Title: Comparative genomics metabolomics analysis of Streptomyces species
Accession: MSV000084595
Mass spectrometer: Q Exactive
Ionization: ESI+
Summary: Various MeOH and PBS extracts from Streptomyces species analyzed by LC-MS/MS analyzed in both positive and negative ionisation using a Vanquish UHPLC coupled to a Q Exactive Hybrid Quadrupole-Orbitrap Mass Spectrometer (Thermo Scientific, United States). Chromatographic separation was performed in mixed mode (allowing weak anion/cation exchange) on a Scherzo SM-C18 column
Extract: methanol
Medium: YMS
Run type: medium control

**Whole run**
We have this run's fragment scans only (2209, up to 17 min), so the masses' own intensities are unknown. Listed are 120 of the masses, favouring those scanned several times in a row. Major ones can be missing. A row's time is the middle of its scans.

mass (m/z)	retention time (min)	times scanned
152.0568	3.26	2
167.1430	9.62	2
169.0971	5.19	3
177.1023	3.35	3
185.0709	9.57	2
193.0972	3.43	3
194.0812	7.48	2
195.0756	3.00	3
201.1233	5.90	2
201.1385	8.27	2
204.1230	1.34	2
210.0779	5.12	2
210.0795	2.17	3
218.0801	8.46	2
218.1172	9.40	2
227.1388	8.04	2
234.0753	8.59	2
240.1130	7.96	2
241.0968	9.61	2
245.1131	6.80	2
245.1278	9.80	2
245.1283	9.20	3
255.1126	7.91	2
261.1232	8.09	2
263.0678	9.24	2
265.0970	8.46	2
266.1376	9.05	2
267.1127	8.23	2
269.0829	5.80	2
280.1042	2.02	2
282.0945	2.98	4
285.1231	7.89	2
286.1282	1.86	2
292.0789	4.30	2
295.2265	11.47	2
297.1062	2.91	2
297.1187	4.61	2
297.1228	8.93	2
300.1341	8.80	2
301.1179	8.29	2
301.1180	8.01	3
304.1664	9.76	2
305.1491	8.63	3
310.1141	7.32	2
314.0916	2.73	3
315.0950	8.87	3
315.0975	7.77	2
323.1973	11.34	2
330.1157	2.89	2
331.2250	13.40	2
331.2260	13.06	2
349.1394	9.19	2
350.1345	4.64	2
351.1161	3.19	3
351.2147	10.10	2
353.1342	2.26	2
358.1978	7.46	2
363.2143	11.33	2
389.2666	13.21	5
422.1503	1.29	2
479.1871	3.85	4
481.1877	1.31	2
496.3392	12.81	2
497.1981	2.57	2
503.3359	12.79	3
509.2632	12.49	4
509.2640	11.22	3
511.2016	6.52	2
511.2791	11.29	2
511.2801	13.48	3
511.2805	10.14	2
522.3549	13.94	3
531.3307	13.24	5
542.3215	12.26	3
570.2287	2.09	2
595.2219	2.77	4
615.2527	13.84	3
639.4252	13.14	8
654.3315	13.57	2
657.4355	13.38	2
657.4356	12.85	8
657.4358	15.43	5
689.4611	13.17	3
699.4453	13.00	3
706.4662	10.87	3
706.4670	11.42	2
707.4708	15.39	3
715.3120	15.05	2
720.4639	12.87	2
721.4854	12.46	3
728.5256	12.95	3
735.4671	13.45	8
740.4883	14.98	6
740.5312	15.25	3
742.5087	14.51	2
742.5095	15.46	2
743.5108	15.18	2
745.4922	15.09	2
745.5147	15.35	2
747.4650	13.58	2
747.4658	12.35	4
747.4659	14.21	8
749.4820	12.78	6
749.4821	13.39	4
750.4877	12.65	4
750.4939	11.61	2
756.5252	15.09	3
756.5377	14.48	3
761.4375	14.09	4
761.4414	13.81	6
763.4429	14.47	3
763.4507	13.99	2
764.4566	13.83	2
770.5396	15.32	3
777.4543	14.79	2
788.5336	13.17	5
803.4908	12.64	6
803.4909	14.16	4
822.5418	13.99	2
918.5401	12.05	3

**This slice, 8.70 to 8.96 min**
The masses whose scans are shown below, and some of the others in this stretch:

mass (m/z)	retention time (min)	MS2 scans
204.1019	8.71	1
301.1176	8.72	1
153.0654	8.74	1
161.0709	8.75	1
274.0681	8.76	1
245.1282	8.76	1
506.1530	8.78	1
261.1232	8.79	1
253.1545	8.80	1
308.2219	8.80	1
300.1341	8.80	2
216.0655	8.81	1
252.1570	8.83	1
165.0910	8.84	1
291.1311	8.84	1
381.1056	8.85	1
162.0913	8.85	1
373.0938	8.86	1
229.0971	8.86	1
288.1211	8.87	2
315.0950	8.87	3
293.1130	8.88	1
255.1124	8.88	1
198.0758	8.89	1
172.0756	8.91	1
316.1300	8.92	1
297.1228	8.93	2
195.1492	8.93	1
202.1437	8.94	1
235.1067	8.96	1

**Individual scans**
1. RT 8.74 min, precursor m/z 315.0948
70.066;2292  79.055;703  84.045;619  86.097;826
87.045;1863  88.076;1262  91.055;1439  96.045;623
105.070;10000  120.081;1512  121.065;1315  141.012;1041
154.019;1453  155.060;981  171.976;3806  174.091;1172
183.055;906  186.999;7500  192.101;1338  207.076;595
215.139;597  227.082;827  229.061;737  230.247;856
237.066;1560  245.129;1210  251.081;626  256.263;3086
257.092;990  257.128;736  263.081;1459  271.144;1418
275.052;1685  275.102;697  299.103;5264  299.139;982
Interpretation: Fragments with one fitting formula: 174.091 C11H12NO+, 121.065 C8H9O+, 120.081 C8H10N+, 105.070 C8H9+, 96.045 C5H6NO+, 91.055 C7H7+, 88.076 C4H10NO+, 87.045 C4H7O2+, 86.097 C5H12N+, 84.045 C4H6NO+. No confident formula. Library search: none.

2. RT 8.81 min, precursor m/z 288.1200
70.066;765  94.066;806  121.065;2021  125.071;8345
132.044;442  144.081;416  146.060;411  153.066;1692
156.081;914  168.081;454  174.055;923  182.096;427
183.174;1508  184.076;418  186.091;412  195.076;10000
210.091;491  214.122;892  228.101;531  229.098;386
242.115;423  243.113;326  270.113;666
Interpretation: Fragments with one fitting formula: 153.066 C7H9N2O2+, 125.071 C6H9N2O+, 121.065 C8H9O+, 94.066 C6H8N+. No confident formula. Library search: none.

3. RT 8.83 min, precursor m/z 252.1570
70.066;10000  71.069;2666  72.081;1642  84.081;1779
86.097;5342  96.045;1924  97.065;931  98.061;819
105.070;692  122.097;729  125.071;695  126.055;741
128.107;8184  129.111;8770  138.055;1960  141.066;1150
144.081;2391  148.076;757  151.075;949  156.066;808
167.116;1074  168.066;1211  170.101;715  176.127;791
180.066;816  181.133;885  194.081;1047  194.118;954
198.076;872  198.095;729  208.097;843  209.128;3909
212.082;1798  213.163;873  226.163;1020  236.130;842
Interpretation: Best ion formula, uncertain: C12H23NNaO3+. This ion alone may not settle the call.
Assigned peaks:
70.066 C4H8N+
72.081 C4H10N+
84.081 C5H10N+
86.097 C5H12N+
96.045 C5H6NO+
97.065 C6H9O+
98.061 C5H8NO+
105.070 C8H9+
122.097 C8H12N+
126.055 C6H8NO2+
128.107 C7H14NO+
151.075 C9H11O2+

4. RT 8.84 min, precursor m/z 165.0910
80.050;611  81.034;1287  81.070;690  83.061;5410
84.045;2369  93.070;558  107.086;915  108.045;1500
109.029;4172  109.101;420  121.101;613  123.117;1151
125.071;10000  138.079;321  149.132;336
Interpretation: Best ion formula, uncertain: C10H13O2+. Some main peaks are unassigned, so the spectrum may be mixed.

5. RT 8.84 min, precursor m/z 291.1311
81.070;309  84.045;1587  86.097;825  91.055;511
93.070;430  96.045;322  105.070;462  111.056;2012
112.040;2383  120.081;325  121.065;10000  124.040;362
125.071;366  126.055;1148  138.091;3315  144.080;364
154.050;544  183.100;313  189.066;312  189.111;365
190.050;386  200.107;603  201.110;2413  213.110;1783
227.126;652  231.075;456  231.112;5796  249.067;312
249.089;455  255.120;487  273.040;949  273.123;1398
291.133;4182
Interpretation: Fragments with one fitting formula: 154.050 C7H8NO3+, 138.091 C8H12NO+, 126.055 C6H8NO2+, 121.065 C8H9O+, 112.040 C5H6NO2+, 111.056 C5H7N2O+, 91.055 C7H7+, 86.097 C5H12N+, 84.045 C4H6NO+. Candidate ion formulas, none certain: C13H20N2NaO4+ 0.17. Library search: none.

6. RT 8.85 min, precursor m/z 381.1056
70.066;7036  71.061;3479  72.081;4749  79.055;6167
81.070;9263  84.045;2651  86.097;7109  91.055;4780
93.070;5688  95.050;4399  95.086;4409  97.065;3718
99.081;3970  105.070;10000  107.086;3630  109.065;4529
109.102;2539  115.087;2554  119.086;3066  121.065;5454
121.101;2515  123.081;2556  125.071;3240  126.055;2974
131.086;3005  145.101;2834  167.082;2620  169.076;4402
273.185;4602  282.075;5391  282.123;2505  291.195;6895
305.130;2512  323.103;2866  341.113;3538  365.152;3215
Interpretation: Fragments with one fitting formula: 167.082 C8H11N2O2+, 145.101 C11H13+, 131.086 C10H11+, 126.055 C6H8NO2+, 125.071 C6H9N2O+, 123.081 C8H11O+, 121.101 C9H13+, 121.065 C8H9O+, 119.086 C9H11+, 115.087 C5H11N2O+, 109.102 C8H13+, 109.065 C7H9O+, 107.086 C8H11+, 105.070 C8H9+, 99.081 C6H11O+, 97.065 C6H9O+, 95.086 C7H11+, 93.070 C7H9+, 91.055 C7H7+, 86.097 C5H12N+, 81.070 C6H9+. No confident formula. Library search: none.

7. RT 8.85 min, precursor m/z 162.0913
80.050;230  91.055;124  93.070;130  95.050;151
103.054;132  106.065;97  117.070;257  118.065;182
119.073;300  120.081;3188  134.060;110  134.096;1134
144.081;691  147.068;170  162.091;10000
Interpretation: Ion formula C10H12NO+; adduct and structure open.
Assigned peaks:
80.050 C5H6N+ (loss of C5H6O)
93.070 C7H9+ (loss of C3H3NO)
95.050 C6H7O+ (loss of C4H5N)
103.054 C8H7+ (loss of C2H5NO)
117.070 C9H9+ (loss of CH3NO)
118.065 C8H8N+ (loss of C2H4O)
120.081 C8H10N+ (loss of C2H2O)
134.096 C9H12N+ (loss of CO)
144.081 C10H10N+ (loss of H2O)
162.091 C10H12NO+ (precursor)

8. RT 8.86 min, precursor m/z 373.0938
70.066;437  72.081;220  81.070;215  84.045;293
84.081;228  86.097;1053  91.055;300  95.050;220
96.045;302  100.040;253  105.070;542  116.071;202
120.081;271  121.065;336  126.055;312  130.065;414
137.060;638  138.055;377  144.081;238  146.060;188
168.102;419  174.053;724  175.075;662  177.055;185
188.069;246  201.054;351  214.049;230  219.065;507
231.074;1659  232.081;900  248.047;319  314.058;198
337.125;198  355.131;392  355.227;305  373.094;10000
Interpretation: Fragments with one fitting formula: 144.081 C10H10N+, 138.055 C7H8NO2+, 130.065 C9H8N+, 126.055 C6H8NO2+, 121.065 C8H9O+, 120.081 C8H10N+, 116.071 C5H10NO2+, 105.070 C8H9+, 100.040 C4H6NO2+, 96.045 C5H6NO+, 95.050 C6H7O+, 91.055 C7H7+, 86.097 C5H12N+, 84.081 C5H10N+. No confident formula. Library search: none.

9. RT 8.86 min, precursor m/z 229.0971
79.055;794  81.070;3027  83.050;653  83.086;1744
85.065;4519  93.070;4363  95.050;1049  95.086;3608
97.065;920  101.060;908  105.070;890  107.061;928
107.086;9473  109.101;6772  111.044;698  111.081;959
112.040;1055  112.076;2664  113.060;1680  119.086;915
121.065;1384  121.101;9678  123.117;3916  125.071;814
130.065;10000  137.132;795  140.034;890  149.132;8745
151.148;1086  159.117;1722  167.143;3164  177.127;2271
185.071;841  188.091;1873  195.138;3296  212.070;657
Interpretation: Best ion formula, uncertain: C13H13N2O2+. Possibly formed in the source.

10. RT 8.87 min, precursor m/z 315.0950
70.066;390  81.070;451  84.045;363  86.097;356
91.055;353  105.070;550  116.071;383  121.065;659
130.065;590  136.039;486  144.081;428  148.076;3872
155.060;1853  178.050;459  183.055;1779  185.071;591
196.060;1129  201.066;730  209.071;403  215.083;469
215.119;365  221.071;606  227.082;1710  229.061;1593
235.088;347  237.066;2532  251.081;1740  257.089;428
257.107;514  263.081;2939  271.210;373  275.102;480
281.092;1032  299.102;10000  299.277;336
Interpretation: Fragments with one fitting formula: 148.076 C9H10NO+, 130.065 C9H8N+, 121.065 C8H9O+, 105.070 C8H9+. No confident formula. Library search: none.

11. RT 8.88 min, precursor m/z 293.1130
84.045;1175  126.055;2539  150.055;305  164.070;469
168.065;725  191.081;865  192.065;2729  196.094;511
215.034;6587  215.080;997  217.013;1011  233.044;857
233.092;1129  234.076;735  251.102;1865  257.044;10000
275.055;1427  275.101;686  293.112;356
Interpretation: Best ion formula, uncertain: C14H17N2O5+. Possibly formed in the source.
Assigned peaks:
84.045 C4H6NO+
126.055 C6H8NO2+
164.070 C9H10NO2+
168.065 C8H10NO3+
191.081 C10H11N2O2+
192.065 C10H10NO3+
215.034 C12H7O4+
233.044 C12H9O5+ (loss of C2H8N2)
233.092 C12H13N2O3+ (loss of C2H4O2)
234.076 C12H12NO4+ (loss of C2H5NO)
251.102 C12H15N2O4+ (loss of C2H2O)
293.112 C14H17N2O5+ (precursor)

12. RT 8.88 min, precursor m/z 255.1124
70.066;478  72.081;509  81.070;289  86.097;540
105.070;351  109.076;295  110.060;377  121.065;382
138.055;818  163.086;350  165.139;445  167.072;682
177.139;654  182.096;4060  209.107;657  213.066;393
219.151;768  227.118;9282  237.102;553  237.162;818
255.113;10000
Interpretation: C15H15N2O2+; most likely C15H14N2O2 as [M+H]+. No structure assigned.
Ranked candidates for C15H14N2O2 [M+H]+:
1-propan-2-yl-9H-pyrido[3,4-b]indole-3-carboxylic acid, CC(C)c1nc(C(=O)O)cc2c1[nH]c1ccccc12, p=0.26
1-propyl-9H-pyrido[3,4-b]indole-3-carboxylic acid, CCCc1nc(C(=O)O)cc2c1[nH]c1ccccc12, p=0.04
something else, p=0.70
Assigned peaks:
70.066 C4H8N+
110.060 C6H8NO+
121.065 C8H9O+
138.055 C7H8NO2+
182.096 C13H12N+ (loss of C2H3NO2)
209.107 C14H13N2+ (loss of CH2O2)
213.066 C12H9N2O2+ (loss of C3H6)
227.118 C14H15N2O+ (loss of CO)
237.102 C15H13N2O+ (loss of H2O)
255.113 C15H15N2O2+ (precursor)

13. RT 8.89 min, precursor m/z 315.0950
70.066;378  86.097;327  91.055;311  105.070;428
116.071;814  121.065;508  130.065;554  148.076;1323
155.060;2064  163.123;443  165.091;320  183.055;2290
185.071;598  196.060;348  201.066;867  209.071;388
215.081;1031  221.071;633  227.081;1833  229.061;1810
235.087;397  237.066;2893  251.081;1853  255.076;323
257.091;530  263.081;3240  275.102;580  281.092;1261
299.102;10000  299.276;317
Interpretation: Fragments with one fitting formula: 148.076 C9H10NO+, 130.065 C9H8N+, 121.065 C8H9O+, 116.071 C5H10NO2+. No confident formula. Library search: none.

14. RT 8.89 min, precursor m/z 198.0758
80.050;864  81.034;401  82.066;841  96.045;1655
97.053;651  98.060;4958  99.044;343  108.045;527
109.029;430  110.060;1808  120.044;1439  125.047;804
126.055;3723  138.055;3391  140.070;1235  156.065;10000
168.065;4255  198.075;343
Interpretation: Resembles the [M+H-2H2O]+ spectrum of N-acetylglucosamine (CC(=O)NC1C(O)OC(CO)C(O)C1O, m/z 186.0761); the precursor differs by +C. Ion formula C9H12NO4+. The formula is firmer than the structure.
Assigned peaks:
80.050 C5H6N+
81.034 C5H5O+
82.066 C5H8N+
96.045 C5H6NO+
98.060 C5H8NO+
99.044 C5H7O2+ (loss of C4H5NO2)
108.045 C6H6NO+ (loss of C3H6O3)
109.029 C6H5O2+ (loss of C3H7NO2)
110.060 C6H8NO+ (loss of C3H4O3)
120.044 C7H6NO+ (loss of C2H6O3)
126.055 C6H8NO2+ (loss of C3H4O2)
138.055 C7H8NO2+ (loss of C2H4O2)
156.065 C7H10NO3+ (loss of C2H2O)
168.065 C8H10NO3+ (loss of CH2O)
198.075 C9H12NO4+ (precursor)

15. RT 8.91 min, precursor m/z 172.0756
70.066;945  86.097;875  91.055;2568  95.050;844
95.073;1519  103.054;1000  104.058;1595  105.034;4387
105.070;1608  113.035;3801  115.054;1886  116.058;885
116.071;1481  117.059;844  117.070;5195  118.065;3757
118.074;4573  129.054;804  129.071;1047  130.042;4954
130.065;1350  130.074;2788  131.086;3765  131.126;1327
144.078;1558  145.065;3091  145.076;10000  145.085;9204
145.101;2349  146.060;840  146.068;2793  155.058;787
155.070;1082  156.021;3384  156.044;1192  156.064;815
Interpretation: Best ion formula, uncertain: C11H10NO+. This ion alone may not settle the call. Some main peaks are unassigned, so the spectrum may be mixed.

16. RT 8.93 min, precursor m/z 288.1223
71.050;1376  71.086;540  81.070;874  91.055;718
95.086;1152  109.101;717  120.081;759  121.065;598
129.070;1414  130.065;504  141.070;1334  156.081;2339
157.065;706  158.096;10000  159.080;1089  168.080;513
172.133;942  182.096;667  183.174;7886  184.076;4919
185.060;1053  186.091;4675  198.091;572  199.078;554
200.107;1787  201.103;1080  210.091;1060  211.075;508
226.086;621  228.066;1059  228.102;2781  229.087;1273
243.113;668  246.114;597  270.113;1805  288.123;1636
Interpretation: Precursor loses H2O to 270.113, C2H4O2 to 228.102, C5H7NO3 to 159.080, C5H8O4 to 156.081. Fragments with one fitting formula: 159.080 C11H11O+, 158.096 C11H12N+, 157.065 C11H9O+, 156.081 C11H10N+, 141.070 C11H9+, 130.065 C9H8N+, 129.070 C10H9+, 121.065 C8H9O+, 120.081 C8H10N+, 109.101 C8H13+, 95.086 C7H11+, 91.055 C7H7+, 81.070 C6H9+. No confident formula. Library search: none.

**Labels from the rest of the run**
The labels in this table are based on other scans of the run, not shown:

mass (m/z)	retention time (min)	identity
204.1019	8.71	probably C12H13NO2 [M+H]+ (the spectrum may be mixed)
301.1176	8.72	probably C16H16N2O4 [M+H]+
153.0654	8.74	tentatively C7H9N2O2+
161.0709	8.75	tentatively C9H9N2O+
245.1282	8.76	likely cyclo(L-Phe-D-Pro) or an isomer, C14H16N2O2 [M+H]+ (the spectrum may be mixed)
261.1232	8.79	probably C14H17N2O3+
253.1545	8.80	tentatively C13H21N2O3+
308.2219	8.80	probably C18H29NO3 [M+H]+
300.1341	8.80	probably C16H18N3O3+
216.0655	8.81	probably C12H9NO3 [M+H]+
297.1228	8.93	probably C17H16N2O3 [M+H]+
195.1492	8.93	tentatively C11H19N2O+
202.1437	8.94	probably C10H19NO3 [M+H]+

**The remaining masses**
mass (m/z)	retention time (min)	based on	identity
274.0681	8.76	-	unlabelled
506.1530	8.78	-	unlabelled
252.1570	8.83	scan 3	tentatively C12H23NNaO3+
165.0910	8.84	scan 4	tentatively C10H13O2+ (the spectrum may be mixed)
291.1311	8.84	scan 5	unlabelled
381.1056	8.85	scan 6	unlabelled
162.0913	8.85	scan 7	C10H12NO+
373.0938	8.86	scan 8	unlabelled
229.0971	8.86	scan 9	tentatively C13H13N2O2+
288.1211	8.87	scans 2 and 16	unlabelled
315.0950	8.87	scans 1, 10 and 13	unlabelled
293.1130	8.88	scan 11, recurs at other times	tentatively C14H17N2O5+ (perhaps background, or a peak's tail)
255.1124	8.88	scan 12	probably C15H14N2O2 [M+H]+
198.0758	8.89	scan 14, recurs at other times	C9H12NO4+ (perhaps background, or a peak's tail)
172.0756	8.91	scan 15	tentatively C11H10NO+ (the spectrum may be mixed)
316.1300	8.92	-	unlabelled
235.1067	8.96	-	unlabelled